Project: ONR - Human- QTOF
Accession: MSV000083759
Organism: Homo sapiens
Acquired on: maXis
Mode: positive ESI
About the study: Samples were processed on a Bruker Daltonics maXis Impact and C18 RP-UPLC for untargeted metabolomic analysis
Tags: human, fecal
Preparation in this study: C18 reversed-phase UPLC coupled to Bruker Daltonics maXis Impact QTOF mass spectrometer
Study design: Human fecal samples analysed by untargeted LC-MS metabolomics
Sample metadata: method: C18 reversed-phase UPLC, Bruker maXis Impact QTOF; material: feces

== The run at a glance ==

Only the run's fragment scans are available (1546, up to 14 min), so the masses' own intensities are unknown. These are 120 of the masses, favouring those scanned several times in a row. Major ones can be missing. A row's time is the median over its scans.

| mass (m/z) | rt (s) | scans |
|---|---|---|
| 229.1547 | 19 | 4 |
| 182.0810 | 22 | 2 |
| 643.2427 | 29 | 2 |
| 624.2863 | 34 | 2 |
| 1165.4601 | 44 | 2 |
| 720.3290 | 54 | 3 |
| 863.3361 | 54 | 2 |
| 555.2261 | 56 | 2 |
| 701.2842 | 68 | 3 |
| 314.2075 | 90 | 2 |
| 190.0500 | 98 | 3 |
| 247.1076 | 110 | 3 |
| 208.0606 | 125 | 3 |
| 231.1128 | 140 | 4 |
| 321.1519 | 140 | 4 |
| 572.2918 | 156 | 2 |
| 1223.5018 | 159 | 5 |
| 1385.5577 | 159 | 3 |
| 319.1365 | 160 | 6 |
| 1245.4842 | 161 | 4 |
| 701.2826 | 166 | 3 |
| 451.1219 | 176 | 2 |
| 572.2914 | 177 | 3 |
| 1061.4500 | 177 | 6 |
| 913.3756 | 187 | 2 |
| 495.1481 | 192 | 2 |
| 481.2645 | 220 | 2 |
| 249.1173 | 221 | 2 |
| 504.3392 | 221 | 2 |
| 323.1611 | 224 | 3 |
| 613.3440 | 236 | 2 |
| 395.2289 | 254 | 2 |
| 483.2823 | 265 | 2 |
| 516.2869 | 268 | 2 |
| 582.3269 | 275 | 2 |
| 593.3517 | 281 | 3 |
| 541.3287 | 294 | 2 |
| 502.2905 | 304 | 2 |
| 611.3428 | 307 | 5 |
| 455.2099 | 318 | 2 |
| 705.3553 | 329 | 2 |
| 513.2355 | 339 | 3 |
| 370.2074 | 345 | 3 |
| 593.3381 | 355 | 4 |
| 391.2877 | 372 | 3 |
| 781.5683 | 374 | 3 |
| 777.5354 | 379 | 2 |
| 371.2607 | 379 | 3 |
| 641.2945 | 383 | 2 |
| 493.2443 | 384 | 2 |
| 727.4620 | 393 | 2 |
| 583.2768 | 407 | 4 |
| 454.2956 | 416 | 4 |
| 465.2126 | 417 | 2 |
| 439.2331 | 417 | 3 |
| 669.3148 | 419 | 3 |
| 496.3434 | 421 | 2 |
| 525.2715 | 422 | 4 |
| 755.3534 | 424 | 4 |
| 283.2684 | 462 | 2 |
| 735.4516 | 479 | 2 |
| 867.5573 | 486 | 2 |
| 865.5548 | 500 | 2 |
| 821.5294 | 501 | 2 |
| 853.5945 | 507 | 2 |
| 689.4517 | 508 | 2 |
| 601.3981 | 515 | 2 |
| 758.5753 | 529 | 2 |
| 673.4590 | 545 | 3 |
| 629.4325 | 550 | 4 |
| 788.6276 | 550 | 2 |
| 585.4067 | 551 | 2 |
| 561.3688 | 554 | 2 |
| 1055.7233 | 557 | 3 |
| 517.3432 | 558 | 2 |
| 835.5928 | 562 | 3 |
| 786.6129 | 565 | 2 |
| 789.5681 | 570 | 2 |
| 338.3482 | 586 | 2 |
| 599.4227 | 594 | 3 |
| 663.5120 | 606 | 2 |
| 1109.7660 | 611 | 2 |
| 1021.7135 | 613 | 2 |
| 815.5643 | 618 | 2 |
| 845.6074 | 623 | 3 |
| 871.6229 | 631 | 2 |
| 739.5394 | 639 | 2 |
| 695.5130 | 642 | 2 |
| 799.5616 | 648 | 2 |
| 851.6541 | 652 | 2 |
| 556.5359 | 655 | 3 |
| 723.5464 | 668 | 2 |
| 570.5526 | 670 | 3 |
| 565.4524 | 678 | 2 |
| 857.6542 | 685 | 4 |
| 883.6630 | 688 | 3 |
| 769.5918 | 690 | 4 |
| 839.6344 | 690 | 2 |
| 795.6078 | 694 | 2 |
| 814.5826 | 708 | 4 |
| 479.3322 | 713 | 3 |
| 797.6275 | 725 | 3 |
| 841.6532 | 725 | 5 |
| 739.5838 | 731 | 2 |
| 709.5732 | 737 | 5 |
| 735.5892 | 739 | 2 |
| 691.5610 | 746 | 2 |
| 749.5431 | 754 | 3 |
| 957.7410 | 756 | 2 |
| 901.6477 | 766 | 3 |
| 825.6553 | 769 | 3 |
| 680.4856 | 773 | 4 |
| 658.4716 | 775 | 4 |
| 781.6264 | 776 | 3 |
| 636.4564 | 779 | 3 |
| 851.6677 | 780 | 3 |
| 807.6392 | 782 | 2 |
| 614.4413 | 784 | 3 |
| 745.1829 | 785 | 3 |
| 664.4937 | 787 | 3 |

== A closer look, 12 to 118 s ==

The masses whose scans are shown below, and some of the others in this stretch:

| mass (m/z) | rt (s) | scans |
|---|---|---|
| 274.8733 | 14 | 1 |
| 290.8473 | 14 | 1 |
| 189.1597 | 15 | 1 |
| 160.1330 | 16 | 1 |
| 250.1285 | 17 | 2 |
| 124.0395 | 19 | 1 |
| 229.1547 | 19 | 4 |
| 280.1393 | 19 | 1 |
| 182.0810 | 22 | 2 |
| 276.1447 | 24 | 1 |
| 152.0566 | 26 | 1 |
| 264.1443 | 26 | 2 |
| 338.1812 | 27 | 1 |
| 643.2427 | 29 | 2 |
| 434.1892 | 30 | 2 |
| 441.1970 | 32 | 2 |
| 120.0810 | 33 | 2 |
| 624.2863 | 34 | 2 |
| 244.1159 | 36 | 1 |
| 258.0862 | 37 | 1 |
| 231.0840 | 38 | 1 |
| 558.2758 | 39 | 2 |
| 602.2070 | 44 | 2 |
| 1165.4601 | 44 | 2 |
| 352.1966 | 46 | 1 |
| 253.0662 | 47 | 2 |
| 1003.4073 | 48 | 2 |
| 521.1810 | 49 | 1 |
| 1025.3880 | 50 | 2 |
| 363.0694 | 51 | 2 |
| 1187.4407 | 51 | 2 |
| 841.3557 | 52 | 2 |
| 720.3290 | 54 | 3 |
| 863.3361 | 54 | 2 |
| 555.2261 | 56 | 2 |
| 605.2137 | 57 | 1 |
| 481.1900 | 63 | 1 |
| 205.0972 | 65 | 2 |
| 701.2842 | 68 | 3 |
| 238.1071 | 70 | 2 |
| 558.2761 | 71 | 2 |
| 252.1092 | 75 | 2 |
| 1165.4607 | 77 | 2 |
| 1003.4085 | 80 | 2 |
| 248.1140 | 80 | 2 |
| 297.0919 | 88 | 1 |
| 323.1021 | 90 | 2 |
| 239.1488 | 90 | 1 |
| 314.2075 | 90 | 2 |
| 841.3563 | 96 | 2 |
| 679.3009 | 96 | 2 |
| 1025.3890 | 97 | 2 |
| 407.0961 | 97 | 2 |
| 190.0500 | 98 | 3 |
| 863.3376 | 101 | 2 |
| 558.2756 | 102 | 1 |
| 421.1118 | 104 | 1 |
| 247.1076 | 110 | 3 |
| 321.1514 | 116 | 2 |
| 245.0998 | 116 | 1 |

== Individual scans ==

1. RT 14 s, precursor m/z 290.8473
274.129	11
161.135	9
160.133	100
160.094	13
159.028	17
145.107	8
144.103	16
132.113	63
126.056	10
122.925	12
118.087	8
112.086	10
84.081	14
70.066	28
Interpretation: Low-mass fragments fit 84.081 C5H10N+, 70.066 C4H8N+. Often a marker: 70.066 (proline immonium); isomers are possible.

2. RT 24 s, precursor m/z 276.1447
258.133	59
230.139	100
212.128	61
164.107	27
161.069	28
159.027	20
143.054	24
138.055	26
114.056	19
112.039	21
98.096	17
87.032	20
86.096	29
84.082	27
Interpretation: Composition C12H22NO6+; not identified further. Class: Carboxylic acids and derivatives.
Annotated peaks:
  m/z 258.133 C12H20NO5+ (loss of H2O)
  m/z 230.139 C11H20NO4+ (loss of CH2O2)
  m/z 212.128 C11H18NO3+ (loss of CH2O2 + H2O)
  m/z 164.107 C10H14NO+
  m/z 138.055 C7H8NO2+
  m/z 114.056 C5H8NO2+
  m/z 112.039 C5H6NO2+
  m/z 98.096 C6H12N+
  m/z 86.096 C5H12N+
  m/z 84.082 C5H10N+

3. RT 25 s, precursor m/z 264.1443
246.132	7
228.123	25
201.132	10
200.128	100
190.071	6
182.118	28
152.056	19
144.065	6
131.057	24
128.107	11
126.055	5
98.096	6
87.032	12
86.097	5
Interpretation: C11H22NO6+; most likely C11H21NO6 as [M+H]+. No structure assigned. Class: Carboxylic acids and derivatives.
Ranked candidates for C11H21NO6 [M+H]+:
  CC(C)CC(NCC(=O)C(O)C(O)CO)C(=O)O 0.19
  CC(C)CC(NCC1(O)OCC(O)C1O)C(=O)O (in silico) 0.16
  not listed 0.65
Annotated peaks:
  m/z 228.123 C11H18NO4+ (loss of 2 H2O)
  m/z 200.128 C10H18NO3+ (loss of CH2O2 + H2O)
  m/z 190.071 C7H12NO5+ (loss of C4H10O)
  m/z 182.118 C10H16NO2+
  m/z 152.056 C4H10NO5+
  m/z 144.065 C6H10NO3+
  m/z 128.107 C7H14NO+
  m/z 126.055 C6H8NO2+
  m/z 98.096 C6H12N+
  m/z 86.097 C5H12N+

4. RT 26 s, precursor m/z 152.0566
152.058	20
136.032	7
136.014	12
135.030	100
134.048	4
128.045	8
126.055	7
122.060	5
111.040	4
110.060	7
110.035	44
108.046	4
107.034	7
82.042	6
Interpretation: Composition C5H6N5O+; not identified further. Class: Imidazopyrimidines.
Annotated peaks:
  m/z 152.058 precursor
  m/z 135.030 C5H3N4O+ (loss of NH3)
  m/z 134.048 C5H4N5+ (loss of H2O)
  m/z 110.035 C4H4N3O+ (loss of CH2N2)
  m/z 107.034 C4H3N4+ (loss of CH3NO)

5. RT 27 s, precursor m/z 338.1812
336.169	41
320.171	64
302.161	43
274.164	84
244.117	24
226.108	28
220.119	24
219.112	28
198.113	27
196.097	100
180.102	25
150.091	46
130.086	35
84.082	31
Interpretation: Neutral losses: H2O to 320.171, 2 H2O to 302.161, CH2O2 + H2O to 274.164. Low-mass fragments fit 84.082 C5H10N+. Often a marker: 84.082 (lysine or pipecolate immonium); isomers are possible.

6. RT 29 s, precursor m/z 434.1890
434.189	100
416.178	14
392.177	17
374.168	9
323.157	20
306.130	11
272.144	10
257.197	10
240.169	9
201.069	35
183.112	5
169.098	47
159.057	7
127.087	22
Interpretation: C17H32N5O4S2+; most likely C17H31N5O4S2 as [M+H]+. No structure assigned.
Annotated peaks:
  m/z 434.189 precursor
  m/z 416.178 C17H30N5O3S2+ (loss of H2O)
  m/z 392.177 C15H30N5O3S2+ (loss of C2H2O)
  m/z 374.168 C15H28N5O2S2+ (loss of C2H4O2)
  m/z 240.169 C7H22N5O4+
  m/z 169.098 C8H13N2O2+
  m/z 159.057 C9H7N2O+
  m/z 127.087 C6H11N2O+

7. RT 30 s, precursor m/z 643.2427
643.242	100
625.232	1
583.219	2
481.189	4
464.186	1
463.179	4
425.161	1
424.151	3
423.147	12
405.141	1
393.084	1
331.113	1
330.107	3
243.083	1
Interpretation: Tentative formulas, best first: C33H39O13+ 0.80. If right, neutral C33H38O13, [M+H]+. If C33H39O13+: assigned ions: 625.232 C33H37O12+, 583.219 C31H35O11+, 481.189 C27H29O8+, 425.161 C24H25O7+, 423.147 C24H23O7+, 405.141 C17H25O11+, 393.084 C18H17O10+, 243.083 C18H11O+. Neutral losses: C2H4O2 to 583.219, C6H10O5 to 481.189, C6H12O6 to 463.179.

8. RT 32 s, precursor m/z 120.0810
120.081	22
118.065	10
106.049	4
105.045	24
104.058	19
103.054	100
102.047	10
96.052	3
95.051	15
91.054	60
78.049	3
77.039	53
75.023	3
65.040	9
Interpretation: Composition C8H10N+; not identified further.
Annotated peaks:
  m/z 120.081 precursor
  m/z 103.054 C8H7+ (loss of NH3)
  m/z 91.054 C7H7+ (loss of CH3N)
  m/z 77.039 C6H5+ (loss of C2H5N)
  m/z 65.040 C5H5+ (loss of C3H5N)

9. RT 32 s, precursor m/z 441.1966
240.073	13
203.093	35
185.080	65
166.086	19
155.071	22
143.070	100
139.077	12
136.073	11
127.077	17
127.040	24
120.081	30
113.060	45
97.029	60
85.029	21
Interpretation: Unassigned.

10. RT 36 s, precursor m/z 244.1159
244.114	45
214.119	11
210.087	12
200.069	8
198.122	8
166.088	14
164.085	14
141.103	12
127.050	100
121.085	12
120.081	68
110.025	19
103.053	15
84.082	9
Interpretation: Low-mass fragments fit 84.082 C5H10N+.

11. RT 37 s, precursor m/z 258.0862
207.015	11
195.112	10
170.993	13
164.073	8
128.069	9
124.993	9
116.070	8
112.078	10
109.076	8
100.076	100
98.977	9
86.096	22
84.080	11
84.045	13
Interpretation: Low-mass fragments fit 116.070 C5H10NO2+, 84.080 C5H10N+, 84.045 C4H6NO+.

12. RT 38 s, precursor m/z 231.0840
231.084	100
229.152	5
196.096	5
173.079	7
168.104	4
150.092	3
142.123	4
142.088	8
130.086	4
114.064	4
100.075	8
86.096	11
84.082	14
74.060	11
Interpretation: Low-mass fragments fit 74.060 C3H8NO+.

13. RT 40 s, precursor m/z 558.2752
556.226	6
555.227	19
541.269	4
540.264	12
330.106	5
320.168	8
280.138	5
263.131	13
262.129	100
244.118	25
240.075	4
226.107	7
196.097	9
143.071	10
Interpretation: Tentative formulas, best first: C30H40NO9+ 0.58; C27H44NO9S+ 0.27. If right, neutral C30H39NO9, [M+H]+. If C30H40NO9+: fragments: 540.264 C30H38NO8+, 320.168 C21H22NO2+, 280.138 C11H22NO7+, 262.129 C11H20NO6+, 244.118 C11H18NO5+, 226.107 C11H16NO4+, 196.097 C10H14NO3+, 143.071 C7H11O3+. Neutral losses: H2O to 540.264.

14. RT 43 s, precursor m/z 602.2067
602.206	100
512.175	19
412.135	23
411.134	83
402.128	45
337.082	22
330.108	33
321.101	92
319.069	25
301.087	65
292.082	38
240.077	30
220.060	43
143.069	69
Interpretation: Unknown.

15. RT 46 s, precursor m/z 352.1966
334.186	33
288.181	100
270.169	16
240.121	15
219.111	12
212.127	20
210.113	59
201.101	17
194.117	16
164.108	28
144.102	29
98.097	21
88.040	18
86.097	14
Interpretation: C15H30NO8+; most likely C15H29NO8 as [M+H]+. No structure assigned. Class: Carboxylic acids and derivatives.
Annotated peaks:
  m/z 334.186 C15H28NO7+ (loss of H2O)
  m/z 288.181 C14H26NO5+ (loss of CH2O2 + H2O)
  m/z 270.169 C14H24NO4+
  m/z 164.108 C10H14NO+
  m/z 144.102 C7H14NO2+
  m/z 98.097 C6H12N+
  m/z 88.040 C3H6NO2+
  m/z 86.097 C5H12N+

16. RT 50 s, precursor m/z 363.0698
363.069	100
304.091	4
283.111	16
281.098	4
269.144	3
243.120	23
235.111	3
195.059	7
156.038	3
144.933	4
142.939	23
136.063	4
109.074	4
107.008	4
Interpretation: Neutral losses: SO3 to 283.111.

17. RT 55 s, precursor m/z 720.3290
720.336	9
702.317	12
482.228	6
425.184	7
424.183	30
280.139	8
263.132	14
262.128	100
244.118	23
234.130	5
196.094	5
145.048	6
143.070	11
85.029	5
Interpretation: Neutral losses: H2O to 702.317. Low-mass fragments fit 85.029 C4H5O2+.

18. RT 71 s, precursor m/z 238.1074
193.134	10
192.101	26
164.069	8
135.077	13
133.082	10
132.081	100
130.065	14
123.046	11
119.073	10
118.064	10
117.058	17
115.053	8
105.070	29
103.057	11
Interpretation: [M+H]+ of C12H15NO4; a weak lead is 2-[(2-methoxyacetyl)amino]-3-phenylpropanoic acid, COCC(=O)NC(Cc1ccccc1)C(=O)O or something close to it. Class: Carboxylic acids and derivatives.
Ranked candidates for C12H15NO4 [M+H]+:
  2-[(2-methoxyacetyl)amino]-3-phenylpropanoic acid, COCC(=O)NC(Cc1ccccc1)C(=O)O 0.34
  N-lactoyl-phenylalanine, CC(O)C(=O)NC(Cc1ccccc1)C(=O)O 0.05
  not listed 0.61
Annotated peaks:
  m/z 192.101 C11H14NO2+ (loss of CH2O2)
  m/z 132.081 C9H10N+
  m/z 130.065 C9H8N+
  m/z 123.046 C7H7O2+
  m/z 119.073 C5H11O3+
  m/z 118.064 C8H8N+
  m/z 115.053 C9H7+
  m/z 105.070 C8H9+

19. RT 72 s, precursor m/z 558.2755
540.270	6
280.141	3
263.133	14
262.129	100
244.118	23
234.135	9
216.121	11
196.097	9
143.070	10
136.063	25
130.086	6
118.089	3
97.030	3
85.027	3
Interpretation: Tentative formulas, best first: C27H44NO9S+ 0.19.

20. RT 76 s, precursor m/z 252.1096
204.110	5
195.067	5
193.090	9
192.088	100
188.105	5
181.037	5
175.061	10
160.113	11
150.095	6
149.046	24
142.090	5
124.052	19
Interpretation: C10H14N5O3+; most likely C10H13N5O3 as [M+H]+. No structure assigned.
Ranked candidates for C10H13N5O3 [M+H]+:
  COC(=O)C(C)Nc1nc2c(cnn2C)c(=O)[nH]1 (in silico) 0.17
  not listed 0.83
Annotated peaks:
  m/z 192.088 C8H10N5O+ (loss of C2H4O2)
  m/z 181.037 C6H5N4O3+ (loss of C4H9N)
  m/z 149.046 C6H5N4O+
  m/z 124.052 C5H6N3O+

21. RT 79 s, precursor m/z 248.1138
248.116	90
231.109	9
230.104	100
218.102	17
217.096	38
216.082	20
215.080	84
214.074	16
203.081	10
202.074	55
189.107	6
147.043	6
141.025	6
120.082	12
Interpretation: C11H14N5O2+; most likely C11H13N5O2 as [M+H]+. No structure assigned.
Ranked candidates for C11H13N5O2 [M+H]+:
  CC(CO)c1cn2c3nc[nH]c3c(=O)n(C)c2n1 (in silico) 0.17
  not listed 0.83
Annotated peaks:
  m/z 248.116 precursor
  m/z 230.104 C11H12N5O+ (loss of H2O)
  m/z 214.074 C10H8N5O+
  m/z 202.074 C9H8N5O+ (loss of C2H6O)
  m/z 120.082 C8H10N+

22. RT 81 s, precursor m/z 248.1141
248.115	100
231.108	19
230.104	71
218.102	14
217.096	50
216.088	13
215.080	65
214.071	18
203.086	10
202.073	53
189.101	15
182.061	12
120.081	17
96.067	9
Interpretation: C11H14N5O2+; most likely C11H13N5O2 as [M+H]+. No structure assigned.
Ranked candidates for C11H13N5O2 [M+H]+:
  CC(CO)c1cn2c3nc[nH]c3c(=O)n(C)c2n1 (in silico) 0.17
  not listed 0.83
Annotated peaks:
  m/z 248.115 precursor
  m/z 230.104 C11H12N5O+ (loss of H2O)
  m/z 216.088 C10H10N5O+ (loss of CH4O)
  m/z 202.073 C9H8N5O+ (loss of C2H6O)
  m/z 120.081 C8H10N+

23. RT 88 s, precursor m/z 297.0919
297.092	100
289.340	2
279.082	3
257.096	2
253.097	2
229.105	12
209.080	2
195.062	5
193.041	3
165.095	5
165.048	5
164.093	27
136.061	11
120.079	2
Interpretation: Neutral losses: H2O to 279.082, C5H8O4 to 165.048.

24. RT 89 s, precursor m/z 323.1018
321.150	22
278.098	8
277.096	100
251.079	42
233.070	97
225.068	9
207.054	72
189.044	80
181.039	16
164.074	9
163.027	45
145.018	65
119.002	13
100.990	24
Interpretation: Reads as metal adduct ion.

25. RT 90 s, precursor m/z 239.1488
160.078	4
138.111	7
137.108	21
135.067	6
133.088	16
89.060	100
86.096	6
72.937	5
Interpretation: [M+H]+ of C10H22O6; best candidate, uncertain: pentaethylene glycol, OCCOCCOCCOCCOCCO. Class: Organooxygen compounds.
Ranked candidates for C10H22O6 [M+H]+:
  pentaethylene glycol, OCCOCCOCCOCCOCCO 0.55
  not listed 0.45
Annotated peaks:
  m/z 135.067 C5H11O4+
  m/z 133.088 C6H13O3+
  m/z 89.060 C4H9O2+

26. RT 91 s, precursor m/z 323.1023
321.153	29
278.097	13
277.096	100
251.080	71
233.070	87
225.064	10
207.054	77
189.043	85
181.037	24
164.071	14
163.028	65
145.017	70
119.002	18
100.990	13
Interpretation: Reads as metal adduct ion.

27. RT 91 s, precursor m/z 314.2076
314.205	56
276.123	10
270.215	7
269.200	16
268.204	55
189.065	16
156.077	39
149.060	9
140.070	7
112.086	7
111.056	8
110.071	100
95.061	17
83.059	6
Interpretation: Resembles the [M+H]+ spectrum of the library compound (CCCCCC(CC)NC(Cc1cnc[nH]1)C(=O)O, m/z 268.2020); the precursor differs by +CH2O2. Formula C15H27N3O4, [M+H]+. Treat the relationship as a lead only.
Annotated peaks:
  m/z 268.204 C14H26N3O2+ (loss of CH2O2)
  m/z 156.077 C6H10N3O2+
  m/z 112.086 C5H10N3+
  m/z 110.071 C5H8N3+
  m/z 95.061 C5H7N2+

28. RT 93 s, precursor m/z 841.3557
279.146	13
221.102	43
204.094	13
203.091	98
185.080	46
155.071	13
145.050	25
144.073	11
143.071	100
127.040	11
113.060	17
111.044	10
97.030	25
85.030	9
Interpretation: Low-mass fragments fit 85.030 C4H5O2+.

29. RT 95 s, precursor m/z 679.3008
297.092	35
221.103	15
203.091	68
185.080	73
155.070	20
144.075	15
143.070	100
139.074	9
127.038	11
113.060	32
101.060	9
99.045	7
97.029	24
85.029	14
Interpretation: C27H51O19+; most likely C27H50O19 as [M+H]+. No structure assigned.
Annotated peaks:
  m/z 297.092 C21H13O2+
  m/z 221.103 C9H17O6+
  m/z 203.091 C9H15O5+
  m/z 185.080 C9H13O4+
  m/z 155.070 C8H11O3+
  m/z 143.070 C7H11O3+
  m/z 127.038 C6H7O3+
  m/z 113.060 C6H9O2+
  m/z 101.060 C5H9O2+
  m/z 99.045 C5H7O2+
  m/z 97.029 C5H5O2+
  m/z 85.029 C4H5O2+

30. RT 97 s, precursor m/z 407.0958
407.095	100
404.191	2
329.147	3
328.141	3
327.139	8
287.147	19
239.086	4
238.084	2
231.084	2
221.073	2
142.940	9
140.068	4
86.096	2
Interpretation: Neutral losses: SO3 to 327.139. Low-mass fragments fit 86.096 C5H12N+.

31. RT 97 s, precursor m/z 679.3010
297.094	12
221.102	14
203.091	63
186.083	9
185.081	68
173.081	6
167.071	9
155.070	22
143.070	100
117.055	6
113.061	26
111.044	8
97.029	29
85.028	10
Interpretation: C27H51O19+; most likely C27H50O19 as [M+H]+. No structure assigned.
Annotated peaks:
  m/z 297.094 C21H13O2+
  m/z 221.102 C9H17O6+
  m/z 203.091 C9H15O5+
  m/z 185.081 C9H13O4+
  m/z 173.081 C8H13O4+
  m/z 167.071 C9H11O3+
  m/z 155.070 C8H11O3+
  m/z 143.070 C7H11O3+
  m/z 117.055 C5H9O3+
  m/z 113.061 C6H9O2+
  m/z 111.044 C6H7O2+
  m/z 97.029 C5H5O2+
  m/z 85.028 C4H5O2+

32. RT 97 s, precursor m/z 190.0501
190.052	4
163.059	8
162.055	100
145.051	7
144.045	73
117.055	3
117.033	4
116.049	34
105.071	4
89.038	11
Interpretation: Kynurenic acid, C10H7NO3, [M+H]+, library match (level 2). SMILES O=C(O)c1cc(O)c2ccccc2n1 Ambiguous: 1-oxo-1,2-dihydroisoquinoline-3-carboxylic acid (O=C(O)c1cc2ccccc2c(=O)[nH]1) fits too.
Annotated peaks:
  m/z 190.052 precursor
  m/z 162.055 C9H8NO2+ (loss of CO)
  m/z 144.045 C9H6NO+ (loss of CH2O2)
  m/z 116.049 C8H6N+ (loss of C2H2O3)
  m/z 89.038 C7H5+

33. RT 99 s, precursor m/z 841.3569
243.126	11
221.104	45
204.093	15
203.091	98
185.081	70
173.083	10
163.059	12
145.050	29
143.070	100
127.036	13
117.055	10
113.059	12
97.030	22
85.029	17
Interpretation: Low-mass fragments fit 117.055 C5H9O3+, 85.029 C4H5O2+.

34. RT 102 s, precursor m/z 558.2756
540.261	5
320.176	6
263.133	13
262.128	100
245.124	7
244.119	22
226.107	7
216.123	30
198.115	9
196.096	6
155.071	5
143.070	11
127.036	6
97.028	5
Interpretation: Tentative formulas, best first: C30H40NO9+ 0.56. If right, neutral C30H39NO9, [M+H]+. If C30H40NO9+: assigned product ions: 540.261 C30H38NO8+, 320.176 C14H26NO7+, 262.128 C11H20NO6+, 244.119 C11H18NO5+, 216.123 C10H18NO4+, 198.115 C10H16NO3+, 155.071 C8H11O3+, 143.070 C7H11O3+, 97.028 C5H5O2+.

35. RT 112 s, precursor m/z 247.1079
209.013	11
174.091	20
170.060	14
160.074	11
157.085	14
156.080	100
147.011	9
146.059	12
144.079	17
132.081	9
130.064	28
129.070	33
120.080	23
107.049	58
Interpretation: C13H15N2O3+; most likely C13H14N2O3 as [M+H]+. No structure assigned.
Ranked candidates for C13H14N2O3 [M+H]+:
  O=C(O)C1Cc2c([nH]c3ccccc23)C(CO)N1 0.38
  3-(2-acetyl-1H-indol-3-yl)-2-aminopropanoic acid, CC(=O)c1[nH]c2ccccc2c1CC(N)C(=O)O 0.04
  3-(3-acetylindol-3-yl)-2-aminopropanoic acid, CC(=O)C1(CC(N)C(=O)O)C=Nc2ccccc21 0.03
  not listed 0.55
Annotated peaks:
  m/z 174.091 C11H12NO+ (loss of C2H3NO2)
  m/z 170.060 C11H8NO+ (loss of C2H7NO2)
  m/z 156.080 C11H10N+ (loss of C2H5NO3)
  m/z 146.059 C9H8NO+
  m/z 132.081 C9H10N+
  m/z 130.064 C9H8N+
  m/z 129.070 C10H9+
  m/z 120.080 C8H10N+
  m/z 107.049 C7H7O+

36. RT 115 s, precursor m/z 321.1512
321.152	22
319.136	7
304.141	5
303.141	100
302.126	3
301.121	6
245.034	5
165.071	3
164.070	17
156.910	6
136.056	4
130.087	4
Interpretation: Tentative formulas, best first: C13H25N2O5S+ 0.13. Neutral losses: H2O to 303.141.

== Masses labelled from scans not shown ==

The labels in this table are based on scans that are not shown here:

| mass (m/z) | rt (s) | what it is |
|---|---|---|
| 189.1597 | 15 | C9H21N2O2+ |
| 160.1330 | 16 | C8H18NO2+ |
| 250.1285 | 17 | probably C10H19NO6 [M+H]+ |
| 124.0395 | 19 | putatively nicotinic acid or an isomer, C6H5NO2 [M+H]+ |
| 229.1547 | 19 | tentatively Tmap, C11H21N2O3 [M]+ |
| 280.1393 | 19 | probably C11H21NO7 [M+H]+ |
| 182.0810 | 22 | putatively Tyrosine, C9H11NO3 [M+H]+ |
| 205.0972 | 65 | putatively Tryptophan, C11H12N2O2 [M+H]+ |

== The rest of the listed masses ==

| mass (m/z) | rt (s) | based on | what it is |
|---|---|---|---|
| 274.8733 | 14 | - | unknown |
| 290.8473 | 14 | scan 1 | unknown |
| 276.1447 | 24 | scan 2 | C12H22NO6+ |
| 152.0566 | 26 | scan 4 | C5H6N5O+ |
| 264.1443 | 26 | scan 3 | probably C11H21NO6 [M+H]+ |
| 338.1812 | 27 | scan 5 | unknown |
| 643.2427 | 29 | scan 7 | unknown |
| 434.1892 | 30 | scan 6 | probably C17H31N5O4S2 [M+H]+ |
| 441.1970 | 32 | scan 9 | unknown |
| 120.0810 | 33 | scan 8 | C8H10N+ |
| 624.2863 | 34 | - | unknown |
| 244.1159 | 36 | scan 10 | unknown |
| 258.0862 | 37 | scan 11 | unknown |
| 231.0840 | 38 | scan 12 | unknown |
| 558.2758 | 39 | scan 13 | unknown |
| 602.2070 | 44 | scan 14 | unknown |
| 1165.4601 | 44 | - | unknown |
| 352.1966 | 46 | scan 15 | probably C15H29NO8 [M+H]+ |
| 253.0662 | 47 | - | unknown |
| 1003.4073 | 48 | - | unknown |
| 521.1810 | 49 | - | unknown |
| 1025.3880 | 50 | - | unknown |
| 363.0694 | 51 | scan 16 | unknown |
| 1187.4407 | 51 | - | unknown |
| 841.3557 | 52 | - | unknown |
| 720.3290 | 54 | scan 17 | unknown |
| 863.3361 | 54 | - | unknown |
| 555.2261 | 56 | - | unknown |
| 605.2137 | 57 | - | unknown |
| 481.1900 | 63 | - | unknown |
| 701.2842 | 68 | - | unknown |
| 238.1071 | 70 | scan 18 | tentatively 2-[(2-methoxyacetyl)amino]-3-phenylpropanoic acid or an isomer, C12H15NO4 [M+H]+ |
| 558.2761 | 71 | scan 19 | unknown |
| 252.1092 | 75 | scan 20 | probably C10H13N5O3 [M+H]+ |
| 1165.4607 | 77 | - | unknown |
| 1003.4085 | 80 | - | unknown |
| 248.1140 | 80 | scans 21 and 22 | probably C11H13N5O2 [M+H]+ |
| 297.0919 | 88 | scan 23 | unknown |
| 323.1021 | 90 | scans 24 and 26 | probably a metal adduct ion |
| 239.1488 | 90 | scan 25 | tentatively pentaethylene glycol, C10H22O6 [M+H]+, usually a lab contaminant |
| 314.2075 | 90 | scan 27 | probably C15H27N3O4 [M+H]+ |
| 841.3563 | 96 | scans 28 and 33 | unknown |
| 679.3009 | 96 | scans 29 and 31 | probably C27H50O19 [M+H]+ |
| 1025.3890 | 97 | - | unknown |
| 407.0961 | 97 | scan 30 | unknown |
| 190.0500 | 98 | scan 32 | putatively Kynurenic acid or an isomer, C10H7NO3 [M+H]+ |
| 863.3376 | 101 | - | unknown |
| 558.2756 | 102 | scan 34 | unknown |
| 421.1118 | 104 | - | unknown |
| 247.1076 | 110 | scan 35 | probably C13H14N2O3 [M+H]+ |
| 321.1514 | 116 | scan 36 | unknown |
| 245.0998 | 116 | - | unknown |